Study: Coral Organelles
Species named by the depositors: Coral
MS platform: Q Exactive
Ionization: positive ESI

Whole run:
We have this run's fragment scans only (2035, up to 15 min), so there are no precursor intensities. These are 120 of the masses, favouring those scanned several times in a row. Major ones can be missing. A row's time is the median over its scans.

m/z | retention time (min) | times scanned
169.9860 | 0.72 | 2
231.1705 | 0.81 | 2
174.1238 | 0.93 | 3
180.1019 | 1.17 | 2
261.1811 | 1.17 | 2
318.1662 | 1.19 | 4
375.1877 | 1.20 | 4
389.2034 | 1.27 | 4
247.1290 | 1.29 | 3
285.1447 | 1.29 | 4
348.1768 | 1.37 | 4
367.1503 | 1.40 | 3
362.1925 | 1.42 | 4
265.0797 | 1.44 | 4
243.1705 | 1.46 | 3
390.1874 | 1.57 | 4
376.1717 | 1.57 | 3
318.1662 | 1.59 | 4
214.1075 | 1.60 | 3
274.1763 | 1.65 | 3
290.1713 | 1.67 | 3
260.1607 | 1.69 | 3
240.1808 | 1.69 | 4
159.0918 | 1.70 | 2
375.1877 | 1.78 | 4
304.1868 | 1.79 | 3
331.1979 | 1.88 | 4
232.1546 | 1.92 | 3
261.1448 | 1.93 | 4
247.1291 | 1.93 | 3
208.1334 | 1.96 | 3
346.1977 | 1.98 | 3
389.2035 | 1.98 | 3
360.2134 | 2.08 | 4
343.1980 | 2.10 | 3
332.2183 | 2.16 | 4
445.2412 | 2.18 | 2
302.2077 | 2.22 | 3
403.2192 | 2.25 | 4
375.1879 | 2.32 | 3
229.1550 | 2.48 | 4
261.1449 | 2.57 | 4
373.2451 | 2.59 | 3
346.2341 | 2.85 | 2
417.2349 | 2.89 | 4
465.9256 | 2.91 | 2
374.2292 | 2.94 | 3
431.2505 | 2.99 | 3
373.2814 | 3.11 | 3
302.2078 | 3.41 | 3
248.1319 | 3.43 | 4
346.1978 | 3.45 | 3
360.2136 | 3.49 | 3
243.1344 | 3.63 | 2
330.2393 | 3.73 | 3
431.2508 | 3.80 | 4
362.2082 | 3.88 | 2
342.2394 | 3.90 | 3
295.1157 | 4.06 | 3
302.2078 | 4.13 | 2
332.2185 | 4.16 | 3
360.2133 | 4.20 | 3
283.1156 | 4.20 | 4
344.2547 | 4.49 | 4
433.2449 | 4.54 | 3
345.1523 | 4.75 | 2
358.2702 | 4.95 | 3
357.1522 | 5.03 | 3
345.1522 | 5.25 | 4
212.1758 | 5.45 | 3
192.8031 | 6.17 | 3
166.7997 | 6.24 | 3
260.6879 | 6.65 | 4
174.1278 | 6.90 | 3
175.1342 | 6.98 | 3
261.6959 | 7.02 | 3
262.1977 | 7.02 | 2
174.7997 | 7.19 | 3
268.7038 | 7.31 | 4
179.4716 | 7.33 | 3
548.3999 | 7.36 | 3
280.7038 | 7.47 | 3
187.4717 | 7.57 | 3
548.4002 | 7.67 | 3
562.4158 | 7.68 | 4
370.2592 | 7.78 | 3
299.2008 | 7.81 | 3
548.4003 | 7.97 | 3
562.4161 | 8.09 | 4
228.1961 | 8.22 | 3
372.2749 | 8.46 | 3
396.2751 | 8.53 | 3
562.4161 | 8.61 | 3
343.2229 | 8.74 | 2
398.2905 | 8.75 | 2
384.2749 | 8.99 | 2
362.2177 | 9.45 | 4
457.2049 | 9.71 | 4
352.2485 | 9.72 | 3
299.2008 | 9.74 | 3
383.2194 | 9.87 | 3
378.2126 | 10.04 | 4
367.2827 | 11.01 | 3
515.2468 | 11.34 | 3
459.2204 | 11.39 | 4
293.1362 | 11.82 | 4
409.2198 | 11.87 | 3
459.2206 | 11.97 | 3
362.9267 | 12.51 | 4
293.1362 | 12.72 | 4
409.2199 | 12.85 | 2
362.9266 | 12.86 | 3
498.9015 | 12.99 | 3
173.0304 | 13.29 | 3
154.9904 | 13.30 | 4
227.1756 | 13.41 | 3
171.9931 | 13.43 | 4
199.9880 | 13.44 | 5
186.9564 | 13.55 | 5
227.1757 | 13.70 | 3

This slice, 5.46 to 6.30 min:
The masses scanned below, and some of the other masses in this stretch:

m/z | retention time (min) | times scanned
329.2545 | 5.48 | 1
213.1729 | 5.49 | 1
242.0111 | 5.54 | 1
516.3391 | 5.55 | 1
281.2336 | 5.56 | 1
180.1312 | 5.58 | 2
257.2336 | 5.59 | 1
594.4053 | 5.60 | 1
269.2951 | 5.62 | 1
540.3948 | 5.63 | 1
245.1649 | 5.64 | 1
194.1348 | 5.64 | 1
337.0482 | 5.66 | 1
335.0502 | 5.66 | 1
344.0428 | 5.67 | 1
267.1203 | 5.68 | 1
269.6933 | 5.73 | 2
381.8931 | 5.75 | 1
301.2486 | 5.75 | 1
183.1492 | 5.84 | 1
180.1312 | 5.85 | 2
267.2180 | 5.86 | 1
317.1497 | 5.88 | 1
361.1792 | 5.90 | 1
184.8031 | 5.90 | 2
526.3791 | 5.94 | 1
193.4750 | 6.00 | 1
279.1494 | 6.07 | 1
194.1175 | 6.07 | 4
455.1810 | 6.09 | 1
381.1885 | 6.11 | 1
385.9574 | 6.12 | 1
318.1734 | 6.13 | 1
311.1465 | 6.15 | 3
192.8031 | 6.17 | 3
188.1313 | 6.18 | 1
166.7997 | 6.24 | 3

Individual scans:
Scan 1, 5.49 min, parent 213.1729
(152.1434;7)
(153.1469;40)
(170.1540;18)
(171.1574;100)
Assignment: By mass alone: 170.1540 C10H20NO+, 152.1434 C10H18N+.

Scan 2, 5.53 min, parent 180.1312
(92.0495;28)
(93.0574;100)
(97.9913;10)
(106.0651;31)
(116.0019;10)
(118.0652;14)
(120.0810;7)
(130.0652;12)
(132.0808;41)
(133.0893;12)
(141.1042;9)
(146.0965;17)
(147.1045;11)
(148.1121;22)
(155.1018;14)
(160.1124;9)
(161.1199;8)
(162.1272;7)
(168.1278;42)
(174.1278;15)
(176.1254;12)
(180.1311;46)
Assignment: Unassigned.

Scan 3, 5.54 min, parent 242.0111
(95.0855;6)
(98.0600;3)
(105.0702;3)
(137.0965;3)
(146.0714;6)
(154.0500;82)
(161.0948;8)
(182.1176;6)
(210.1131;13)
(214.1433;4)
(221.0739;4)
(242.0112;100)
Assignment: By mass alone: 154.0500 C7H8NO3+.

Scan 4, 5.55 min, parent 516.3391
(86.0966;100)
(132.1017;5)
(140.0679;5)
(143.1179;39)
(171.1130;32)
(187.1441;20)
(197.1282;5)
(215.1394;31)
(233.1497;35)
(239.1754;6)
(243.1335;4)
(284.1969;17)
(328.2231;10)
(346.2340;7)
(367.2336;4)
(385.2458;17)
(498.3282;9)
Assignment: Likely formula C24H45N5O7 ([M+H]+, ion C24H46N5O7+). Confidence 0.98. Likely class: Carboxylic acids and derivatives.
Peak assignments:
m/z 86.0966 C5H12N+
m/z 132.1017 C6H14NO2+
m/z 143.1179 C7H15N2O+
m/z 171.1130 C8H15N2O2+
m/z 187.1441 C9H19N2O2+
m/z 197.1282 C10H17N2O2+
m/z 215.1394 C10H19N2O3+
m/z 233.1497 C10H21N2O4+
m/z 239.1754 C13H23N2O2+
m/z 243.1335 C11H19N2O4+
m/z 284.1969 C14H26N3O3+
m/z 328.2231 C16H30N3O4+
m/z 346.2340 C16H32N3O5+
m/z 385.2458 C18H33N4O5+
m/z 498.3282 C24H44N5O6+

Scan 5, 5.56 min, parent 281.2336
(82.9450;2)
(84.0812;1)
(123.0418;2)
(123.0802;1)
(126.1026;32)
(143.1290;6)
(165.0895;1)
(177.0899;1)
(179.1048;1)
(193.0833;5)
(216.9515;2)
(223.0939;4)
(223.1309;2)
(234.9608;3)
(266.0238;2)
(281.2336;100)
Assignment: By mass alone: 143.1290 C6H15N4+, 126.1026 C6H12N3+. Tentative formulas, best first: C15H29N4O+, score 0.10.

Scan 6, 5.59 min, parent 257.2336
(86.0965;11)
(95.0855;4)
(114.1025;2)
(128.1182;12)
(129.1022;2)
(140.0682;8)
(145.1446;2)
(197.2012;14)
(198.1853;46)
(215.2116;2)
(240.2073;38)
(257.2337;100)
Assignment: Likely formula C13H28N4O ([M+H]+, ion C13H29N4O+). Confidence 0.93. Likely class: Fatty Acyls.
Peak assignments:
m/z 86.0965 C5H12N+
m/z 95.0855 C7H11+
m/z 114.1025 C5H12N3+
m/z 128.1182 C6H14N3+
m/z 197.2012 C12H25N2+
m/z 198.1853 C12H24NO+
m/z 215.2116 C12H27N2O+
m/z 240.2073 C13H26N3O+
m/z 257.2337 C13H29N4O+ (precursor)

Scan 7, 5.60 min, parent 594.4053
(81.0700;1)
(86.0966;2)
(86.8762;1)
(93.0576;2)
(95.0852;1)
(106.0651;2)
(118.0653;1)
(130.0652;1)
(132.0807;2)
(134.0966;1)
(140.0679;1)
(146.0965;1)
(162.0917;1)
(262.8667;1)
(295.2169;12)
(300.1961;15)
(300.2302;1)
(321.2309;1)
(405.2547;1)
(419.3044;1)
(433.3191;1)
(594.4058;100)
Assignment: By mass alone: 146.0965 C10H12N+, 134.0966 C9H12N+, 132.0807 C9H10N+, 130.0652 C9H8N+, 118.0653 C8H8N+, 106.0651 C7H8N+, 95.0852 C7H11+, 86.0966 C5H12N+, 81.0700 C6H9+.

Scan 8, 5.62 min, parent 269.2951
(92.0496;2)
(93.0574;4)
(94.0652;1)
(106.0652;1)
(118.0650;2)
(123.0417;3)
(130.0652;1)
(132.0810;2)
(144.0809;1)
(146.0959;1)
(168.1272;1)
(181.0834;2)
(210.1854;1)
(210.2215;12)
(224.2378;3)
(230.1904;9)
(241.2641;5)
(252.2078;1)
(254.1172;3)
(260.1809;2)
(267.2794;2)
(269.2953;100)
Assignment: Mass differences fit C2H4 to 241.2641, C2H7N to 224.2378, C3H9N to 210.2215.

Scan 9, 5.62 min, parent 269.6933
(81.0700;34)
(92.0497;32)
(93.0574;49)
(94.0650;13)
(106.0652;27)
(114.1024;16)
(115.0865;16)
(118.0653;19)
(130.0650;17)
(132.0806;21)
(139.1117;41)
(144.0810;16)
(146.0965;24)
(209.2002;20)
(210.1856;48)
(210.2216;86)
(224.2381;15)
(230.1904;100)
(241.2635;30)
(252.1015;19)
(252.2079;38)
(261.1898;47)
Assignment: Unassigned.

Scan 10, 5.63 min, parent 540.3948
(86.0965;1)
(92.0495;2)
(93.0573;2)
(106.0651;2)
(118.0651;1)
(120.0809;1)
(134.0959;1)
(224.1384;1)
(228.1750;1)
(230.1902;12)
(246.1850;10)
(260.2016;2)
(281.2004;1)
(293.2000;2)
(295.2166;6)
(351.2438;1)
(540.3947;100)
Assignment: By mass alone: 120.0809 C8H10N+, 118.0651 C8H8N+, 106.0651 C7H8N+, 92.0495 C6H6N+, 86.0965 C5H12N+.

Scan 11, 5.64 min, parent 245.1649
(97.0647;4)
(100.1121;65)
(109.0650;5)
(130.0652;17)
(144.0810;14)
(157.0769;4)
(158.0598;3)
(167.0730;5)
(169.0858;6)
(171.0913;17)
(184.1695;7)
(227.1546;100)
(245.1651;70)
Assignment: Likely formula C15H20N2O ([M+H]+, ion C15H21N2O+). Confidence 0.98.
Candidates for C15H20N2O [M+H]+, with the chance of each:
0.50 1-(1H-indol-3-yl)-2-(3-methylbutylamino)ethanone, CC(C)CCNCC(=O)c1c[nH]c2ccccc12
0.19 1-(1H-indol-3-yl)-2-(pentylamino)ethanone, CCCCCNCC(=O)c1c[nH]c2ccccc12
0.31 other
Peak assignments:
m/z 100.1121 C6H14N+
m/z 109.0650 C7H9O+
m/z 130.0652 C9H8N+
m/z 144.0810 C10H10N+
m/z 171.0913 C11H11N2+
m/z 227.1546 C15H19N2+
m/z 245.1651 C15H21N2O+ (precursor)

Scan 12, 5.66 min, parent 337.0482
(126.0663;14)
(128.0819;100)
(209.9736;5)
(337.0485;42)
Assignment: Tentative composition C14H16BrN4O+. What was isolated is the M+2 isotope of that ion. Confidence 0.51.

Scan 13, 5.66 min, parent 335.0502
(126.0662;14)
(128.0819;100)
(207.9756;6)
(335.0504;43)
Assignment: Likely formula C14H15BrN4O ([M+H]+, ion C14H16BrN4O+). Confidence 0.81. Likely class: Carboxylic acids and derivatives.
Candidates for C14H15BrN4O [M+H]+, with the chance of each:
0.16 CN1C(=N)N(C)C(Cc2c[nH]c3cc(Br)ccc23)C1=O
0.14 CN=C1NC(Cc2c[nH]c3cc(Br)ccc23)C(=O)N1C
0.70 other
Peak assignments:
m/z 126.0662 C5H8N3O+
m/z 128.0819 C5H10N3O+
m/z 207.9756 C9H7BrN+
m/z 335.0504 C14H16BrN4O+ (precursor)

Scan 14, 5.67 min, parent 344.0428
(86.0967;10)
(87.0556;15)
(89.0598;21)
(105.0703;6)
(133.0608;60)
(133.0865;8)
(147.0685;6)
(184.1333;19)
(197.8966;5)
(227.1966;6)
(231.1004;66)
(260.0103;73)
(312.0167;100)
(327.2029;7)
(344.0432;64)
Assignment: Mass differences fit CH4O to 312.0167. By mass alone: 133.0865 C6H13O3+, 105.0703 C8H9+, 89.0598 C4H9O2+, 87.0556 C3H7N2O+, 86.0967 C5H12N+. Often a marker: 89.0598 (polyethylene glycol unit); isomers are possible.

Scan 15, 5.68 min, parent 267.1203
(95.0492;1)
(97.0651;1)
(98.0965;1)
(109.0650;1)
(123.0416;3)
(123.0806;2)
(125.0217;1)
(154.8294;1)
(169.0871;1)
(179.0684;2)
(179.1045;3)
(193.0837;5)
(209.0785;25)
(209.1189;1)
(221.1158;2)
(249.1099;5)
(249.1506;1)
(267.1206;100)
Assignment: Tentative composition C12H20NaO5+. Confidence 0.72.
Peak assignments:
m/z 109.0650 C7H9O+
m/z 123.0416 C5H8NaO2+
m/z 123.0806 C8H11O+
m/z 169.0871 C9H13O3+
m/z 179.0684 C8H12NaO3+
m/z 179.1045 C9H16NaO2+
m/z 193.0837 C9H14NaO3+
m/z 209.0785 C9H14NaO4+
m/z 221.1158 C11H18NaO3+
m/z 249.1099 C12H18NaO4+
m/z 267.1206 C12H20NaO5+ (precursor)

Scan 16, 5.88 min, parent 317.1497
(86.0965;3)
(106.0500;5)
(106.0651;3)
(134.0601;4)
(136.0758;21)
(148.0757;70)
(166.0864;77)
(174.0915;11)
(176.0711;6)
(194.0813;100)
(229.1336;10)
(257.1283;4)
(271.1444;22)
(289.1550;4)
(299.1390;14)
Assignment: Likely formula C17H20N2O4 ([M+H]+, ion C17H21N2O4+). Confidence 0.85.
Candidates for C17H20N2O4 [M+H]+, with the chance of each:
0.13 Cc1c(C=O)[nH]c(Cc2[nH]c(C=O)c(C)c2CCC(=O)O)c1C (in silico)
0.03 Cc1c(C=O)[nH]c(Cc2[nH]c(C=O)c(CCC(=O)O)c2C)c1C (in silico)
0.84 other
Peak assignments:
m/z 106.0500 C3H8NO3+
m/z 134.0601 C8H8NO+
m/z 136.0758 C8H10NO+
m/z 148.0757 C9H10NO+
m/z 166.0864 C9H12NO2+
m/z 174.0915 C11H12NO+
m/z 176.0711 C10H10NO2+
m/z 194.0813 C10H12NO3+
m/z 229.1336 C14H17N2O+
m/z 257.1283 C15H17N2O2+
m/z 271.1444 C16H19N2O2+
m/z 289.1550 C16H21N2O3+
m/z 299.1390 C17H19N2O3+

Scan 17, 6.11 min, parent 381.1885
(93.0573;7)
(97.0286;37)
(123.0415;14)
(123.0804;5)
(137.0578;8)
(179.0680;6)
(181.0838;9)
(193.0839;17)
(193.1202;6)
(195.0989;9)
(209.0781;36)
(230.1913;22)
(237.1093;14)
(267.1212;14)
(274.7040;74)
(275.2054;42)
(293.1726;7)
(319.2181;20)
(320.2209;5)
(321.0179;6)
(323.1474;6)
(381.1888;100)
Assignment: Tentative composition C18H30NaO7+. Confidence 0.51.
Peak assignments:
m/z 97.0286 C5H5O2+
m/z 123.0415 C5H8NaO2+
m/z 123.0804 C8H11O+
m/z 137.0578 C6H10NaO2+
m/z 179.0680 C8H12NaO3+
m/z 181.0838 C8H14NaO3+
m/z 193.0839 C9H14NaO3+
m/z 193.1202 C10H18NaO2+
m/z 195.0989 C9H16NaO3+
m/z 209.0781 C9H14NaO4+
m/z 237.1093 C11H18NaO4+
m/z 267.1212 C12H20NaO5+
m/z 293.1726 C15H26NaO4+
m/z 323.1474 C15H24NaO6+
m/z 381.1888 C18H30NaO7+ (precursor)

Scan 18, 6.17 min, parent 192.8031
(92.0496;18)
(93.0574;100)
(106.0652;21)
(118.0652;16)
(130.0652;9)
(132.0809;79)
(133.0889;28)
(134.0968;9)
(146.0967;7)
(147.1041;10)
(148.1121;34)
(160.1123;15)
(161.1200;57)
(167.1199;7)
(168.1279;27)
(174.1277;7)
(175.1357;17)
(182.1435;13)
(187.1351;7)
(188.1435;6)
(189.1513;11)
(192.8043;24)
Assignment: Not annotated.

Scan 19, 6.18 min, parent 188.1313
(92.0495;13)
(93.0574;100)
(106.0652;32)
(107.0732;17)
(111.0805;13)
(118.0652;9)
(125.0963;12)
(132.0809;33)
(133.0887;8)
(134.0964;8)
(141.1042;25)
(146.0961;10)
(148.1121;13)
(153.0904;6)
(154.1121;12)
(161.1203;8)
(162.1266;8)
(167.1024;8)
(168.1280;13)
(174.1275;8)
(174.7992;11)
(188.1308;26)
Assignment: By mass alone: 174.1275 C12H16N+, 148.1121 C10H14N+, 146.0961 C10H12N+, 134.0964 C9H12N+, 132.0809 C9H10N+, 118.0652 C8H8N+.

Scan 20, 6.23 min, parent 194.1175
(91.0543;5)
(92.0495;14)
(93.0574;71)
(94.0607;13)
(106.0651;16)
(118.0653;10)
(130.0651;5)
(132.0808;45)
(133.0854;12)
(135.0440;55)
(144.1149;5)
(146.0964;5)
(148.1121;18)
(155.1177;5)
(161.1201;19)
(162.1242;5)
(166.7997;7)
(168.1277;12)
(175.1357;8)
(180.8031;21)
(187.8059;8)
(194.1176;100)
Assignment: Tentative composition C11H16NO2+. Confidence 0.79.
Peak assignments:
m/z 91.0543 C7H7+
m/z 92.0495 C6H6N+
m/z 93.0574 C6H7N+•
m/z 106.0651 C7H8N+
m/z 118.0653 C8H8N+
m/z 130.0651 C9H8N+
m/z 132.0808 C9H10N+
m/z 135.0440 C8H7O2+
m/z 146.0964 C10H12N+
m/z 148.1121 C10H14N+
m/z 194.1176 C11H16NO2+ (precursor)

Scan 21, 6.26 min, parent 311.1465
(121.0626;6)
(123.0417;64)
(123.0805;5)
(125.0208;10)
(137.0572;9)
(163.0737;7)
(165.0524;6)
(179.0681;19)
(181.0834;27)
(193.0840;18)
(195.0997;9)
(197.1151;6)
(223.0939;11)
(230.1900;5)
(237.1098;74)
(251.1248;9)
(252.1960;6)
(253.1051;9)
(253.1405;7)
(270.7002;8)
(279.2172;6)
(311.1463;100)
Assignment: Likely formula C14H24O6 ([M+Na]+, ion C14H24NaO6+). Confidence 0.84.
Peak assignments:
m/z 121.0626 C6H10NaO+
m/z 123.0417 C5H8NaO2+
m/z 123.0805 C8H11O+
m/z 125.0208 C4H6NaO3+
m/z 137.0572 C6H10NaO2+
m/z 163.0737 C8H12NaO2+
m/z 165.0524 C7H10NaO3+
m/z 179.0681 C8H12NaO3+
m/z 181.0834 C8H14NaO3+
m/z 193.0840 C9H14NaO3+
m/z 195.0997 C9H16NaO3+
m/z 197.1151 C9H18NaO3+
m/z 223.0939 C10H16NaO4+
m/z 237.1098 C11H18NaO4+
m/z 251.1248 C12H20NaO4+
m/z 253.1051 C11H18NaO5+
m/z 253.1405 C12H22NaO4+
m/z 311.1463 C14H24NaO6+ (precursor)

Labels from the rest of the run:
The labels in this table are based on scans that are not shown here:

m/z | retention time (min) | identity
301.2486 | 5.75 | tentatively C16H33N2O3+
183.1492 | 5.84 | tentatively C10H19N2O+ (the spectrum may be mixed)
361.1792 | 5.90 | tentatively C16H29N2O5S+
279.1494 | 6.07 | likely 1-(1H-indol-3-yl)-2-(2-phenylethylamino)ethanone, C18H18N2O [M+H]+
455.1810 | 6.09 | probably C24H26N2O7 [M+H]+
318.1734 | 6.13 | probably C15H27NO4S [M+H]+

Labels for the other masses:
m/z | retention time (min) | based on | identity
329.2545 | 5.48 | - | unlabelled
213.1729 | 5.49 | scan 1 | unlabelled
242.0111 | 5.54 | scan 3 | unlabelled
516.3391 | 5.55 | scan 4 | probably C24H45N5O7 [M+H]+
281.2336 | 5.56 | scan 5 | unlabelled
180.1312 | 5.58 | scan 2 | unlabelled
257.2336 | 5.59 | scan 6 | probably C13H28N4O [M+H]+
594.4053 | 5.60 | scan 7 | unlabelled
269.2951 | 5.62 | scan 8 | unlabelled
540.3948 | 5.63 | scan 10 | unlabelled
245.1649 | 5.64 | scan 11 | probably C15H20N2O [M+H]+
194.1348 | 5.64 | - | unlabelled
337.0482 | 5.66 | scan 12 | perhaps an isotope peak of C14H16BrN4O+
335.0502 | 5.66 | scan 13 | probably C14H15BrN4O [M+H]+
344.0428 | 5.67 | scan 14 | unlabelled
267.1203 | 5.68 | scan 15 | tentatively C12H20NaO5+
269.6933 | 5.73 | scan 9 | unlabelled
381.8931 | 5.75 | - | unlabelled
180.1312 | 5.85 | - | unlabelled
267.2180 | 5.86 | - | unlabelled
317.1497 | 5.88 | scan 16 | probably C17H20N2O4 [M+H]+
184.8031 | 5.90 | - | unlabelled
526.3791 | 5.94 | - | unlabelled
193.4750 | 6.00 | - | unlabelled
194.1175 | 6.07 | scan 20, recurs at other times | tentatively C11H16NO2+ (perhaps background, or a peak's tail)
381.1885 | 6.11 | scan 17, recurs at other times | tentatively C18H30NaO7+ (perhaps background, or a peak's tail)
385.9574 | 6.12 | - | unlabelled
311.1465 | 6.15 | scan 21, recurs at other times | probably C14H24O6 [M+Na]+ (perhaps background, or a peak's tail)
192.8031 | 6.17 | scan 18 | unlabelled
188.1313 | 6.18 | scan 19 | unlabelled
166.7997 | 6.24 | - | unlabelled